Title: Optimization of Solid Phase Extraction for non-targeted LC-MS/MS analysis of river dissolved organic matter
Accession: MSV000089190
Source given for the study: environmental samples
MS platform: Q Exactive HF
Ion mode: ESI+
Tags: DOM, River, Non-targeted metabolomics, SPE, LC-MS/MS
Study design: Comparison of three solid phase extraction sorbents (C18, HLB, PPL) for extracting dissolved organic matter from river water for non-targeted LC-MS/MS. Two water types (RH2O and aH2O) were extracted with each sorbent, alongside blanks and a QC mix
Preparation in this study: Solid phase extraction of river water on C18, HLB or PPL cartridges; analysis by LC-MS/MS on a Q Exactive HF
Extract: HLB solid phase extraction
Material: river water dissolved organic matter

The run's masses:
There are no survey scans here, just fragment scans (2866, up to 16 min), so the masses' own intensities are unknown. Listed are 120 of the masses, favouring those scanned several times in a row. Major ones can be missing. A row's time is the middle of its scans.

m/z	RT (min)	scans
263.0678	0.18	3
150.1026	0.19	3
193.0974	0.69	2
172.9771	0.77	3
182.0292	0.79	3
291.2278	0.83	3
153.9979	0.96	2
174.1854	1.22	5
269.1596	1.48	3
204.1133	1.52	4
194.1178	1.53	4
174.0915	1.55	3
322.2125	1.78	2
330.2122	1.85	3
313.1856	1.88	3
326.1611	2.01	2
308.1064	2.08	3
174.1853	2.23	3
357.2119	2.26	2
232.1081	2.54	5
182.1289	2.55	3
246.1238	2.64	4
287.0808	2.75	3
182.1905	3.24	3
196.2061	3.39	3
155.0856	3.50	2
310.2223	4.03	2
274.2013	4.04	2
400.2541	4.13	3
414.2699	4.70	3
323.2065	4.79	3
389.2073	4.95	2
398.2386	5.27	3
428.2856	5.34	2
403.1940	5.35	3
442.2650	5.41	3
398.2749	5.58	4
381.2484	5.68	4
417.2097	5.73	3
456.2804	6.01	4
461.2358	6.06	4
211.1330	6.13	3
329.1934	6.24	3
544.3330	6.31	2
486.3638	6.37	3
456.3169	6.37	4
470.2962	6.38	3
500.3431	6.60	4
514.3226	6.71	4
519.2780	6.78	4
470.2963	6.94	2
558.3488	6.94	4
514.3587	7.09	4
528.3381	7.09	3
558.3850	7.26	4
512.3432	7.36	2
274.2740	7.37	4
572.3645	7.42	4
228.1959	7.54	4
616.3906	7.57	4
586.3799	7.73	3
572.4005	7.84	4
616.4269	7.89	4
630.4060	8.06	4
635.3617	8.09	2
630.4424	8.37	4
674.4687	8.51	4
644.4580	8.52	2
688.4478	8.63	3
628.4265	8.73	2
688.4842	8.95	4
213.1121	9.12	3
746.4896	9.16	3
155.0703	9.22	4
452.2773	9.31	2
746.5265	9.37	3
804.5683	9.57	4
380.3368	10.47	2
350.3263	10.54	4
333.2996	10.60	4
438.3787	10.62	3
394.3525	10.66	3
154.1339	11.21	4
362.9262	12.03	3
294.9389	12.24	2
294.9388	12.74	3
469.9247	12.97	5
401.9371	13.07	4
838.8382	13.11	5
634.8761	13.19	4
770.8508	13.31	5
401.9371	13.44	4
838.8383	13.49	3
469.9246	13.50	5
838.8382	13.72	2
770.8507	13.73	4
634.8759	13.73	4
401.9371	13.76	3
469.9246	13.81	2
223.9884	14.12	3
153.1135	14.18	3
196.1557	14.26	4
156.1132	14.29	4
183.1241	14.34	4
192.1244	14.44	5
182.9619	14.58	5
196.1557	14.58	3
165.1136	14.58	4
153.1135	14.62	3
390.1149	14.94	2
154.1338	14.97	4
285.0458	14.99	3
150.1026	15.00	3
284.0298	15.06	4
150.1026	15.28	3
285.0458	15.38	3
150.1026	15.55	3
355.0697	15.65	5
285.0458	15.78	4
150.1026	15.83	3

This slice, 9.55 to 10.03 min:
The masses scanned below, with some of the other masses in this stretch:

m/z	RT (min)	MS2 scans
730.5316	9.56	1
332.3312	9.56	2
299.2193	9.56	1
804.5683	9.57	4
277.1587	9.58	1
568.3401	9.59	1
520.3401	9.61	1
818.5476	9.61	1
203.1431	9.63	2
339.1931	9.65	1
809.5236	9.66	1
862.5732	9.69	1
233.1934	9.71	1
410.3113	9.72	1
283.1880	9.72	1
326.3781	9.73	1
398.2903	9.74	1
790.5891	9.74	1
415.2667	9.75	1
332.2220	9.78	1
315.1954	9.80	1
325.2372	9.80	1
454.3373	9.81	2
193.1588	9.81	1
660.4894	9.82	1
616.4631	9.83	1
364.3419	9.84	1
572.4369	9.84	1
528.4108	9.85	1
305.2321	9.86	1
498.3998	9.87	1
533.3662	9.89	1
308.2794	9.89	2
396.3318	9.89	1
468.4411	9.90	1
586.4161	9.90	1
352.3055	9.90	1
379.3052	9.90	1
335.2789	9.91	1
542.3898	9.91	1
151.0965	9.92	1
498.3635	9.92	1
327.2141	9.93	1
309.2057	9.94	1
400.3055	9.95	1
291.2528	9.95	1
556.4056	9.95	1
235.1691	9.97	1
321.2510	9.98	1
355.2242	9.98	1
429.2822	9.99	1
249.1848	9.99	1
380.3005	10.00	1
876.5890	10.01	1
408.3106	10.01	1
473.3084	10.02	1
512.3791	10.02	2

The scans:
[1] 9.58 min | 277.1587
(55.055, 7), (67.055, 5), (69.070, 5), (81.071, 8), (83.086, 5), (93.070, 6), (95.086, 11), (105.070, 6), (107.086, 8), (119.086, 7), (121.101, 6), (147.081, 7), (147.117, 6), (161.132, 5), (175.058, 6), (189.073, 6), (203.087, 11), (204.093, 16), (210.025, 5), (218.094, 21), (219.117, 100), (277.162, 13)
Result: Tentative composition C20H21O+. (p = 0.76).
Fragment ions: 219.117 C17H15+; 204.093 C16H12+•; 161.132 C12H17+; 147.117 C11H15+; 147.081 C10H11O+; 121.101 C9H13+; 119.086 C9H11+; 107.086 C8H11+; 105.070 C8H9+; 95.086 C7H11+; 93.070 C7H9+; 83.086 C6H11+; 81.071 C6H9+; 69.070 C5H9+; 67.055 C5H7+; 55.055 C4H7+

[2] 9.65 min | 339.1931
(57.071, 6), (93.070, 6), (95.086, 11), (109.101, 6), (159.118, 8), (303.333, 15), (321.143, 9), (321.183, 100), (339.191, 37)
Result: Ion C20H28NaO3+, likely [M+Na]+ of C20H28O3; structure open. (p = 0.85). Likely class: Prenol lipids.
Candidates for C20H28O3 [M+Na]+, with the chance of each: CC(C)(O)c1ccc2c(c1)CCC1C(C)(C(=O)O)CCCC21C: 0.28; something else: 0.72
Fragment ions: 339.191 C20H28NaO3+ precursor; 321.183 C20H26NaO2+; 159.118 C12H15+; 109.101 C8H13+; 95.086 C7H11+; 93.070 C7H9+; 57.071 C4H9+

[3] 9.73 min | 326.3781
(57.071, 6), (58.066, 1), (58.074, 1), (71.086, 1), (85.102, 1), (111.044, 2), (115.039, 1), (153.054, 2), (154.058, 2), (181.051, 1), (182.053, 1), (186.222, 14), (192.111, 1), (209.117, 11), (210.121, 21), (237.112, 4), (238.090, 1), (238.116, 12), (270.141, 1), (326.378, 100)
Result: Tentative composition C22H48N+.

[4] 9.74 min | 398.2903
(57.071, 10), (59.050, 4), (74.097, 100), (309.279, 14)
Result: Ion C22H40NO5+, likely [M+H]+ of C22H39NO5; structure open. (p = 0.71).
Fragment ions: 309.279 C20H37O2+; 74.097 C4H12N+; 59.050 C3H7O+; 57.071 C4H9+

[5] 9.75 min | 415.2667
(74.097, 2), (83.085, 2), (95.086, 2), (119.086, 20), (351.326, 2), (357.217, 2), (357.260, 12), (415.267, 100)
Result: Ion C20H40NaO7+, likely [M+Na]+ of C20H40O7; structure open. This ion alone may not settle the call. (p = 0.84).
Fragment ions: 415.267 C20H40NaO7+ precursor; 119.086 C9H11+; 95.086 C7H11+; 83.085 C6H11+

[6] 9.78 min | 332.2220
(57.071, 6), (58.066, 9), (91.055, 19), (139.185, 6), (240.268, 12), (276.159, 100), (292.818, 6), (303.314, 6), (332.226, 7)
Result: Tentative composition C20H30NO3+. (p = 0.71).
Fragment ions: 332.226 C20H30NO3+ precursor; 276.159 C16H22NO3+; 91.055 C7H7+; 58.066 C3H8N+; 57.071 C4H9+

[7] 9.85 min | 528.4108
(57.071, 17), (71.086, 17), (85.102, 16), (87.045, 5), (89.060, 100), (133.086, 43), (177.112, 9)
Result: [M+NH4]+ of C26H54O9; probably CCCCCCCCCCOCCOCCOCCOCCOCCOCCOCCOCCO or a near isomer. (p = 0.71). Likely class: Organooxygen compounds.
Fragment ions: 177.112 C8H17O4+; 133.086 C6H13O3+; 89.060 C4H9O2+; 87.045 C4H7O2+; 85.102 C6H13+; 71.086 C5H11+; 57.071 C4H9+

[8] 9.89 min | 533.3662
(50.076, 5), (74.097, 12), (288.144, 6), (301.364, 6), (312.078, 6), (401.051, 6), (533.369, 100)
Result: Comes out with scan 7, and together they fit one molecule, C26H54O9, as [M+NH4]+ there and [M+Na]+ here. That would make the ion C26H54NaO9+.

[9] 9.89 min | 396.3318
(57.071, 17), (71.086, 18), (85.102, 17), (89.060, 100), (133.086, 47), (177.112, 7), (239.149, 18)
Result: Tentatively 2-[2-[2-[2-(2-decoxyethoxy)ethoxy]ethoxy]ethoxy]ethanol, CCCCCCCCCCOCCOCCOCCOCCOCCO or a related isomer (C20H42O6, [M+NH4]+). (p = 0.52). Likely class: Organooxygen compounds.
Fragment ions: 239.149 C10H23O6+; 177.112 C8H17O4+; 133.086 C6H13O3+; 89.060 C4H9O2+; 85.102 C6H13+; 71.086 C5H11+; 57.071 C4H9+

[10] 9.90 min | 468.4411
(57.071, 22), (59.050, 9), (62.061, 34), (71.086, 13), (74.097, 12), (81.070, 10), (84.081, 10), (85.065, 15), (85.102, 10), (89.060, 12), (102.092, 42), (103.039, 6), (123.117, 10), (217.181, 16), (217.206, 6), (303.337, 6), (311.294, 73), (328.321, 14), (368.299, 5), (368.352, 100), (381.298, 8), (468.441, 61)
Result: Tentatively CCCCCCCCCCCCCCCCCC(=O)OCCN1C(C)(C)CC(O)CC1(C)C or a related isomer (C29H57NO3, [M+H]+). (p = 0.70). Likely class: Fatty Acyls.
Fragment ions: 468.441 C29H58NO3+ precursor; 368.352 C23H46NO2+; 328.321 C20H42NO2+; 311.294 C20H39O2+; 217.181 C12H25O3+; 123.117 C9H15+; 103.039 C4H7O3+; 102.092 C5H12NO+; 85.102 C6H13+; 85.065 C5H9O+; 84.081 C5H10N+; 81.070 C6H9+; 74.097 C4H12N+; 71.086 C5H11+; 62.061 C2H8NO+; 59.050 C3H7O+; 57.071 C4H9+

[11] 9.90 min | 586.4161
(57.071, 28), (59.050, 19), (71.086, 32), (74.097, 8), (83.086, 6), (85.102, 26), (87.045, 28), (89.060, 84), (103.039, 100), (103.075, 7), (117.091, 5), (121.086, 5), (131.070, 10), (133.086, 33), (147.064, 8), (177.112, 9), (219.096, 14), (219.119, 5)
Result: Tentatively CCCCCCCCCCOCCOCCOCCOCCOCCOCCOCCOCCOCC(=O)O or a related isomer (C28H56O11, [M+NH4]+). (p = 0.68). Likely class: Carboxylic acids and derivatives.
Fragment ions: 177.112 C8H17O4+; 147.064 C6H11O4+; 133.086 C6H13O3+; 131.070 C6H11O3+; 121.086 C5H13O3+; 117.091 C6H13O2+; 103.075 C5H11O2+; 103.039 C4H7O3+; 89.060 C4H9O2+; 87.045 C4H7O2+; 85.102 C6H13+; 83.086 C6H11+; 71.086 C5H11+; 59.050 C3H7O+; 57.071 C4H9+

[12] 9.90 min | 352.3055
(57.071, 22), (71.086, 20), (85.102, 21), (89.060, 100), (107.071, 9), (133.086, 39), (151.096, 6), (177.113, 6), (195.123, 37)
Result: Tentatively 2-[2-[2-(2-decoxyethoxy)ethoxy]ethoxy]ethanol, CCCCCCCCCCOCCOCCOCCOCCO or a related isomer (C18H38O5, [M+NH4]+). (p = 0.58). Likely class: Organooxygen compounds.
Fragment ions: 195.123 C8H19O5+; 151.096 C6H15O4+; 107.071 C4H11O3+; 85.102 C6H13+; 71.086 C5H11+; 57.071 C4H9+

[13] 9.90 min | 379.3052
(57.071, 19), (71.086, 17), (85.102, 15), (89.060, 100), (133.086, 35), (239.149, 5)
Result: Appears at about the same time as scan 9, and the two masses fit one molecule, C20H42O6, as [M+NH4]+ there and [M+H]+ here. Tentatively 2-[2-[2-[2-(2-decoxyethoxy)ethoxy]ethoxy]ethoxy]ethanol, CCCCCCCCCCOCCOCCOCCOCCOCCO or a related isomer (C20H42O6, [M+H]+). (p = 0.63). Likely class: Organooxygen compounds.
Fragment ions: 239.149 C10H23O6+; 133.086 C6H13O3+; 89.060 C4H9O2+; 85.102 C6H13+; 71.086 C5H11+; 57.071 C4H9+

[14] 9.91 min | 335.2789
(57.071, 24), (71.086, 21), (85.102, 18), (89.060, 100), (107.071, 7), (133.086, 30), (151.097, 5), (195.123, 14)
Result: Appears at about the same time as scan 12, and the two masses fit one molecule, C18H38O5, as [M+NH4]+ there and [M+H]+ here. Tentatively 2-[2-[2-(2-decoxyethoxy)ethoxy]ethoxy]ethanol, CCCCCCCCCCOCCOCCOCCOCCO or a related isomer (C18H38O5, [M+H]+). (p = 0.70). Likely class: Organooxygen compounds.
Fragment ions: 195.123 C8H19O5+; 151.097 C6H15O4+; 107.071 C4H11O3+; 85.102 C6H13+; 71.086 C5H11+; 57.071 C4H9+

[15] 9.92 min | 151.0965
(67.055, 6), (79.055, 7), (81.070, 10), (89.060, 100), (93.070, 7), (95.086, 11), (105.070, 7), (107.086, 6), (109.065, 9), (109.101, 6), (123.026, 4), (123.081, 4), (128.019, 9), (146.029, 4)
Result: [M+H]+ of C6H14O4, probably Triethylene glycol, OCCOCCOCCO. (p = 0.75). Likely class: Organooxygen compounds.
Candidates for C6H14O4 [M+H]+, with the chance of each: Triethylene glycol, OCCOCCOCCO: 0.75; something else: 0.25
Fragment ions: 89.060 C4H9O2+ (piece *CCOCCO); 79.055 C6H7+; 67.055 C5H7+

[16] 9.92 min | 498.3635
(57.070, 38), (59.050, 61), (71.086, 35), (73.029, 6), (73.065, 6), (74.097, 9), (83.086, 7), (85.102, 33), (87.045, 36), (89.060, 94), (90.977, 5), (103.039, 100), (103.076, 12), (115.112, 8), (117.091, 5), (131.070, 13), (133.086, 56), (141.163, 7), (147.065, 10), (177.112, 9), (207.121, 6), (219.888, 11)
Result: Tentatively CCCCCCCCCCOCCOCCOCCOCCOCCOCCOCC(=O)O or a related isomer (C24H48O9, [M+NH4]+). (p = 0.59).
Fragment ions: 177.112 C8H17O4+; 147.065 C6H11O4+; 141.163 C10H21+; 133.086 C6H13O3+; 131.070 C6H11O3+; 117.091 C6H13O2+; 115.112 C7H15O+; 103.076 C5H11O2+; 103.039 C4H7O3+; 89.060 C4H9O2+; 87.045 C4H7O2+; 85.102 C6H13+; 83.086 C6H11+; 73.065 C4H9O+; 73.029 C3H5O2+; 71.086 C5H11+; 59.050 C3H7O+; 57.070 C4H9+

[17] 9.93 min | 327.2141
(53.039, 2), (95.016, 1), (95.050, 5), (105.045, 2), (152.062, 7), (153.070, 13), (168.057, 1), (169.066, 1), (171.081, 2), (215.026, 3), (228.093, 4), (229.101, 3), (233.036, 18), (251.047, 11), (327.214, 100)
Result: Composition C16H32NaO5+; not identified further. This ion alone may not settle the call.

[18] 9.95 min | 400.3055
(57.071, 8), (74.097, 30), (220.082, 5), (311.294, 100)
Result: Tentative composition C22H42NO5+. (p = 0.83).
Candidates for C22H41NO5 [M+H]+, with the chance of each: 2-[carboxymethyl(octadecanoyl)amino]acetic acid, CCCCCCCCCCCCCCCCCC(=O)N(CC(=O)O)CC(=O)O: 0.24; something else: 0.76
Fragment ions: 311.294 C20H39O2+; 74.097 C4H12N+; 57.071 C4H9+

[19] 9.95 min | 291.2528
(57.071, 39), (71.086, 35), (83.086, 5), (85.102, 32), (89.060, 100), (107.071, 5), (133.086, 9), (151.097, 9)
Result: Tentatively 2-[2-(2-decoxyethoxy)ethoxy]ethanol, CCCCCCCCCCOCCOCCOCCO or a related isomer (C16H34O4, [M+H]+). (p = 0.54). Likely class: Organooxygen compounds.
Fragment ions: 151.097 C6H15O4+; 107.071 C4H11O3+; 85.102 C6H13+; 83.086 C6H11+; 71.086 C5H11+; 57.071 C4H9+

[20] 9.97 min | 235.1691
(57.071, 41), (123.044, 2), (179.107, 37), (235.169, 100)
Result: [M+H]+ of C15H22O2, probably 3,5-Ditert-butyl-4-hydroxybenzaldehyde, CC(C)(C)c1cc(C=O)cc(C(C)(C)C)c1O. (p = 0.88).
Candidates for C15H22O2 [M+H]+, with the chance of each: 3,5-Ditert-butyl-4-hydroxybenzaldehyde, CC(C)(C)c1cc(C=O)cc(C(C)(C)C)c1O: 0.88; 3,5-Di-tert-butylsalicylaldehyde, CC(C)(C)c1cc(C=O)c(O)c(C(C)(C)C)c1: 0.06; something else: 0.06
Fragment ions: 235.169 C15H23O2+ precursor; 179.107 C11H15O2+ (piece *c1cc(C=O)cc(C(C)(C)C)c1O); 123.044 C7H7O2+; 57.071 C4H9+ (piece *C(C)(C)C)

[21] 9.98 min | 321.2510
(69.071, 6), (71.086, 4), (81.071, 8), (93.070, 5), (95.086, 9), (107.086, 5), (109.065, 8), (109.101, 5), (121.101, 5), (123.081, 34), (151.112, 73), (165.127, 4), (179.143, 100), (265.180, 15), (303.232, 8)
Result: Small ions: 109.101 C8H13+, 109.065 C7H9O+, 107.086 C8H11+, 95.086 C7H11+, 93.070 C7H9+.

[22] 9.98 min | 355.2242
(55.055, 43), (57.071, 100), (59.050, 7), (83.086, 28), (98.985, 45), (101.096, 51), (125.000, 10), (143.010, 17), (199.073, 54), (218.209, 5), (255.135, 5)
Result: Ion C16H36O6P+, likely [M+H]+ of C16H35O6P; structure open. (p = 0.89).
Candidates for C16H35O6P [M+H]+, with the chance of each: CCCCOCCOP(=O)(OCCCC)OCCOCCCC (in silico): 0.21; something else: 0.79
Fragment ions: 199.073 C6H16O5P+; 143.010 C2H8O5P+; 125.000 C2H6O4P+; 101.096 C6H13O+; 98.985 H4O4P+; 83.086 C6H11+; 59.050 C3H7O+; 57.071 C4H9+; 55.055 C4H7+

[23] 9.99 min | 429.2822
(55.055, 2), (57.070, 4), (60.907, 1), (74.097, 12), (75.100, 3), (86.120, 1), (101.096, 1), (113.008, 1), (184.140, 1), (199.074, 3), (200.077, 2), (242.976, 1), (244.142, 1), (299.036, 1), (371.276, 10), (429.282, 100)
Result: Tentative composition C21H42NaO7+. This ion alone may not settle the call.

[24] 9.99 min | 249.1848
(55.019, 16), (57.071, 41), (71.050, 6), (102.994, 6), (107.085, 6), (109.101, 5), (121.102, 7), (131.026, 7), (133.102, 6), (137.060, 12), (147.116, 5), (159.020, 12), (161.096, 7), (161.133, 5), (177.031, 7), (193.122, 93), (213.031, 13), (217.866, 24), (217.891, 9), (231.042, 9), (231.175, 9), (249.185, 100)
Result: Tentatively 3',5'-Bis(tert-butyl)-4'-hydroxyacetophenone, CC(=O)c1cc(C(C)(C)C)c(O)c(C(C)(C)C)c1 or a related isomer (C16H24O2, [M+H]+). (p = 0.57).
Candidates for C16H24O2 [M+H]+, with the chance of each: 3',5'-Bis(tert-butyl)-4'-hydroxyacetophenone, CC(=O)c1cc(C(C)(C)C)c(O)c(C(C)(C)C)c1: 0.43; 3,5-ditert-butyl-2-methoxybenzaldehyde, COc1c(C=O)cc(C(C)(C)C)cc1C(C)(C)C: 0.04; something else: 0.53
Fragment ions: 249.185 C16H25O2+ precursor; 231.175 C16H23O+; 193.122 C12H17O2+; 161.133 C12H17+; 161.096 C11H13O+; 147.116 C11H15+; 137.060 C8H9O2+; 133.102 C10H13+; 121.102 C9H13+; 109.101 C8H13+; 107.085 C8H11+; 71.050 C4H7O+; 57.071 C4H9+; 55.019 C3H3O+

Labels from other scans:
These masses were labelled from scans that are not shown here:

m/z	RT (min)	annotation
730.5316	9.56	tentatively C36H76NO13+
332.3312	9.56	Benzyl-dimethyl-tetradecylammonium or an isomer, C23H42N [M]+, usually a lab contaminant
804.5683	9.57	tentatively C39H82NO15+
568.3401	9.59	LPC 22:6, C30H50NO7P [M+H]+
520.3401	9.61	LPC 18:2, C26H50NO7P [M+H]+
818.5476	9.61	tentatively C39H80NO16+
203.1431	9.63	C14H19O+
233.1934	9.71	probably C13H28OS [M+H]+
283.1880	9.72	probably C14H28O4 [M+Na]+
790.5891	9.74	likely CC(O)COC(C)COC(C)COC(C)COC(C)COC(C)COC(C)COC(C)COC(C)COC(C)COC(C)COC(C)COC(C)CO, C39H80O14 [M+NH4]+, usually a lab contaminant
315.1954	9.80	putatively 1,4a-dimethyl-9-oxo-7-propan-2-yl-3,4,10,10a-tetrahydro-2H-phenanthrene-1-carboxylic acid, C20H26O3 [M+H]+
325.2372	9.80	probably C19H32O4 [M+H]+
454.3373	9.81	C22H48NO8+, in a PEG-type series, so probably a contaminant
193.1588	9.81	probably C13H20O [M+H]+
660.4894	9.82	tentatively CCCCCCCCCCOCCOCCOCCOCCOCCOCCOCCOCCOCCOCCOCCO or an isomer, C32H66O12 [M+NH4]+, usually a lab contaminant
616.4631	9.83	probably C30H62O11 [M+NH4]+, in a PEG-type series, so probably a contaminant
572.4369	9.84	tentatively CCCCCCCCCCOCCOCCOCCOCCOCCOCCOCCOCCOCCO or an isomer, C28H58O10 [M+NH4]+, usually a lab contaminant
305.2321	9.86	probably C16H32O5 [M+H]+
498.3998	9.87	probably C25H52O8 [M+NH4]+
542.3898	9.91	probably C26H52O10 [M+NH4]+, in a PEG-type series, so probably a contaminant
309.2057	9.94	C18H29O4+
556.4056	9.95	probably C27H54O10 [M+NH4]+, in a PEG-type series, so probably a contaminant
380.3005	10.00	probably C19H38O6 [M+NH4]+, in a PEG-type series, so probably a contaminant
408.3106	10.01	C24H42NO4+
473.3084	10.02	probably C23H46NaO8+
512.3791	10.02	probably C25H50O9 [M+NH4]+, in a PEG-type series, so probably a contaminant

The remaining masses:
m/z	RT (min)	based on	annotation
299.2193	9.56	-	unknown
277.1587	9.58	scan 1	tentatively C20H21O+
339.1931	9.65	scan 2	probably C20H28O3 [M+Na]+
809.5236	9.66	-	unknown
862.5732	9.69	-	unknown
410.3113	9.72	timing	probably [M+NH4]+ of the molecule that gives 415.2667 (C20H40O7)
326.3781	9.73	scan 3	tentatively C22H48N+
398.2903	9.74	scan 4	probably C22H39NO5 [M+H]+
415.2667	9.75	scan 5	probably C20H40O7 [M+Na]+
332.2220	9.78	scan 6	tentatively C20H30NO3+
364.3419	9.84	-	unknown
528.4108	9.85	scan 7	likely CCCCCCCCCCOCCOCCOCCOCCOCCOCCOCCOCCO or an isomer, C26H54O9 [M+NH4]+, usually a lab contaminant
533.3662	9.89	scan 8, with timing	probably [M+Na]+ of the molecule that gives 528.4108 (likely CCCCCCCCCCOCCOCCOCCOCCOCCOCCOCCOCCO or an isomer), usually a lab contaminant
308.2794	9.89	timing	probably [M+NH4]+ of the molecule that gives 291.2528 (tentatively 2-[2-(2-decoxyethoxy)ethoxy]ethanol or an isomer), usually a lab contaminant
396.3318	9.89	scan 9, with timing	probably [M+NH4]+ of the molecule that gives 379.3052 (C20H42O6), usually a lab contaminant
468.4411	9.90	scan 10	tentatively CCCCCCCCCCCCCCCCCC(=O)OCCN1C(C)(C)CC(O)CC1(C)C or an isomer, C29H57NO3 [M+H]+, usually a lab contaminant
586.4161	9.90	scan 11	tentatively CCCCCCCCCCOCCOCCOCCOCCOCCOCCOCCOCCOCC(=O)O or an isomer, C28H56O11 [M+NH4]+, usually a lab contaminant
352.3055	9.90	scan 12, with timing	probably [M+NH4]+ of the molecule that gives 335.2789 (C18H38O5), usually a lab contaminant
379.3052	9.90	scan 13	tentatively 2-[2-[2-[2-(2-decoxyethoxy)ethoxy]ethoxy]ethoxy]ethanol or an isomer, C20H42O6 [M+H]+, usually a lab contaminant
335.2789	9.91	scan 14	tentatively 2-[2-[2-(2-decoxyethoxy)ethoxy]ethoxy]ethanol or an isomer, C18H38O5 [M+H]+, usually a lab contaminant
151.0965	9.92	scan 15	likely Triethylene glycol, C6H14O4 [M+H]+, usually a lab contaminant
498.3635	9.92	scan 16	tentatively CCCCCCCCCCOCCOCCOCCOCCOCCOCCOCC(=O)O or an isomer, C24H48O9 [M+NH4]+, usually a lab contaminant
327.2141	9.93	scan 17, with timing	probably [M+Na]+ of the molecule that gives 305.2321 (C16H32O5)
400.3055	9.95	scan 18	tentatively C22H42NO5+
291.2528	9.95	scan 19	tentatively 2-[2-(2-decoxyethoxy)ethoxy]ethanol or an isomer, C16H34O4 [M+H]+, usually a lab contaminant
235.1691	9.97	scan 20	likely 3,5-Ditert-butyl-4-hydroxybenzaldehyde, C15H22O2 [M+H]+, usually a lab contaminant
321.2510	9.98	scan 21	unknown
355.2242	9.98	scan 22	probably C16H35O6P [M+H]+
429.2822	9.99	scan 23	tentatively C21H42NaO7+
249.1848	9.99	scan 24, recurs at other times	tentatively 3',5'-Bis(tert-butyl)-4'-hydroxyacetophenone or an isomer, C16H24O2 [M+H]+, usually a lab contaminant (perhaps background, or a peak's tail)
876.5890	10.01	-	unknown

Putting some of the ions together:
- At 9.75 min, 2 masses probably come from one molecule, C20H40O7: 415.2667 [M+Na]+ and 410.3113 [M+NH4]+.
- At 9.85 min, 2 masses probably come from one molecule, likely CCCCCCCCCCOCCOCCOCCOCCOCCOCCOCCOCCO or an isomer (C26H54O9), usually a lab contaminant: 528.4108 [M+NH4]+ and 533.3662 [M+Na]+.
- At 9.86 min, 2 masses probably come from one molecule, C16H32O5: 305.2321 [M+H]+ and 327.2141 [M+Na]+.
- At 9.90 min, 2 masses probably come from one molecule, tentatively 2-[2-[2-[2-(2-decoxyethoxy)ethoxy]ethoxy]ethoxy]ethanol or an isomer (C20H42O6), usually a lab contaminant: 379.3052 [M+H]+ and 396.3318 [M+NH4]+.
- At 9.91 min, 2 masses probably come from one molecule, tentatively 2-[2-[2-(2-decoxyethoxy)ethoxy]ethoxy]ethanol or an isomer (C18H38O5), usually a lab contaminant: 335.2789 [M+H]+ and 352.3055 [M+NH4]+.
- At 9.95 min, 2 masses probably come from one molecule, tentatively 2-[2-(2-decoxyethoxy)ethoxy]ethanol or an isomer (C16H34O4), usually a lab contaminant: 291.2528 [M+H]+ and 308.2794 [M+NH4]+.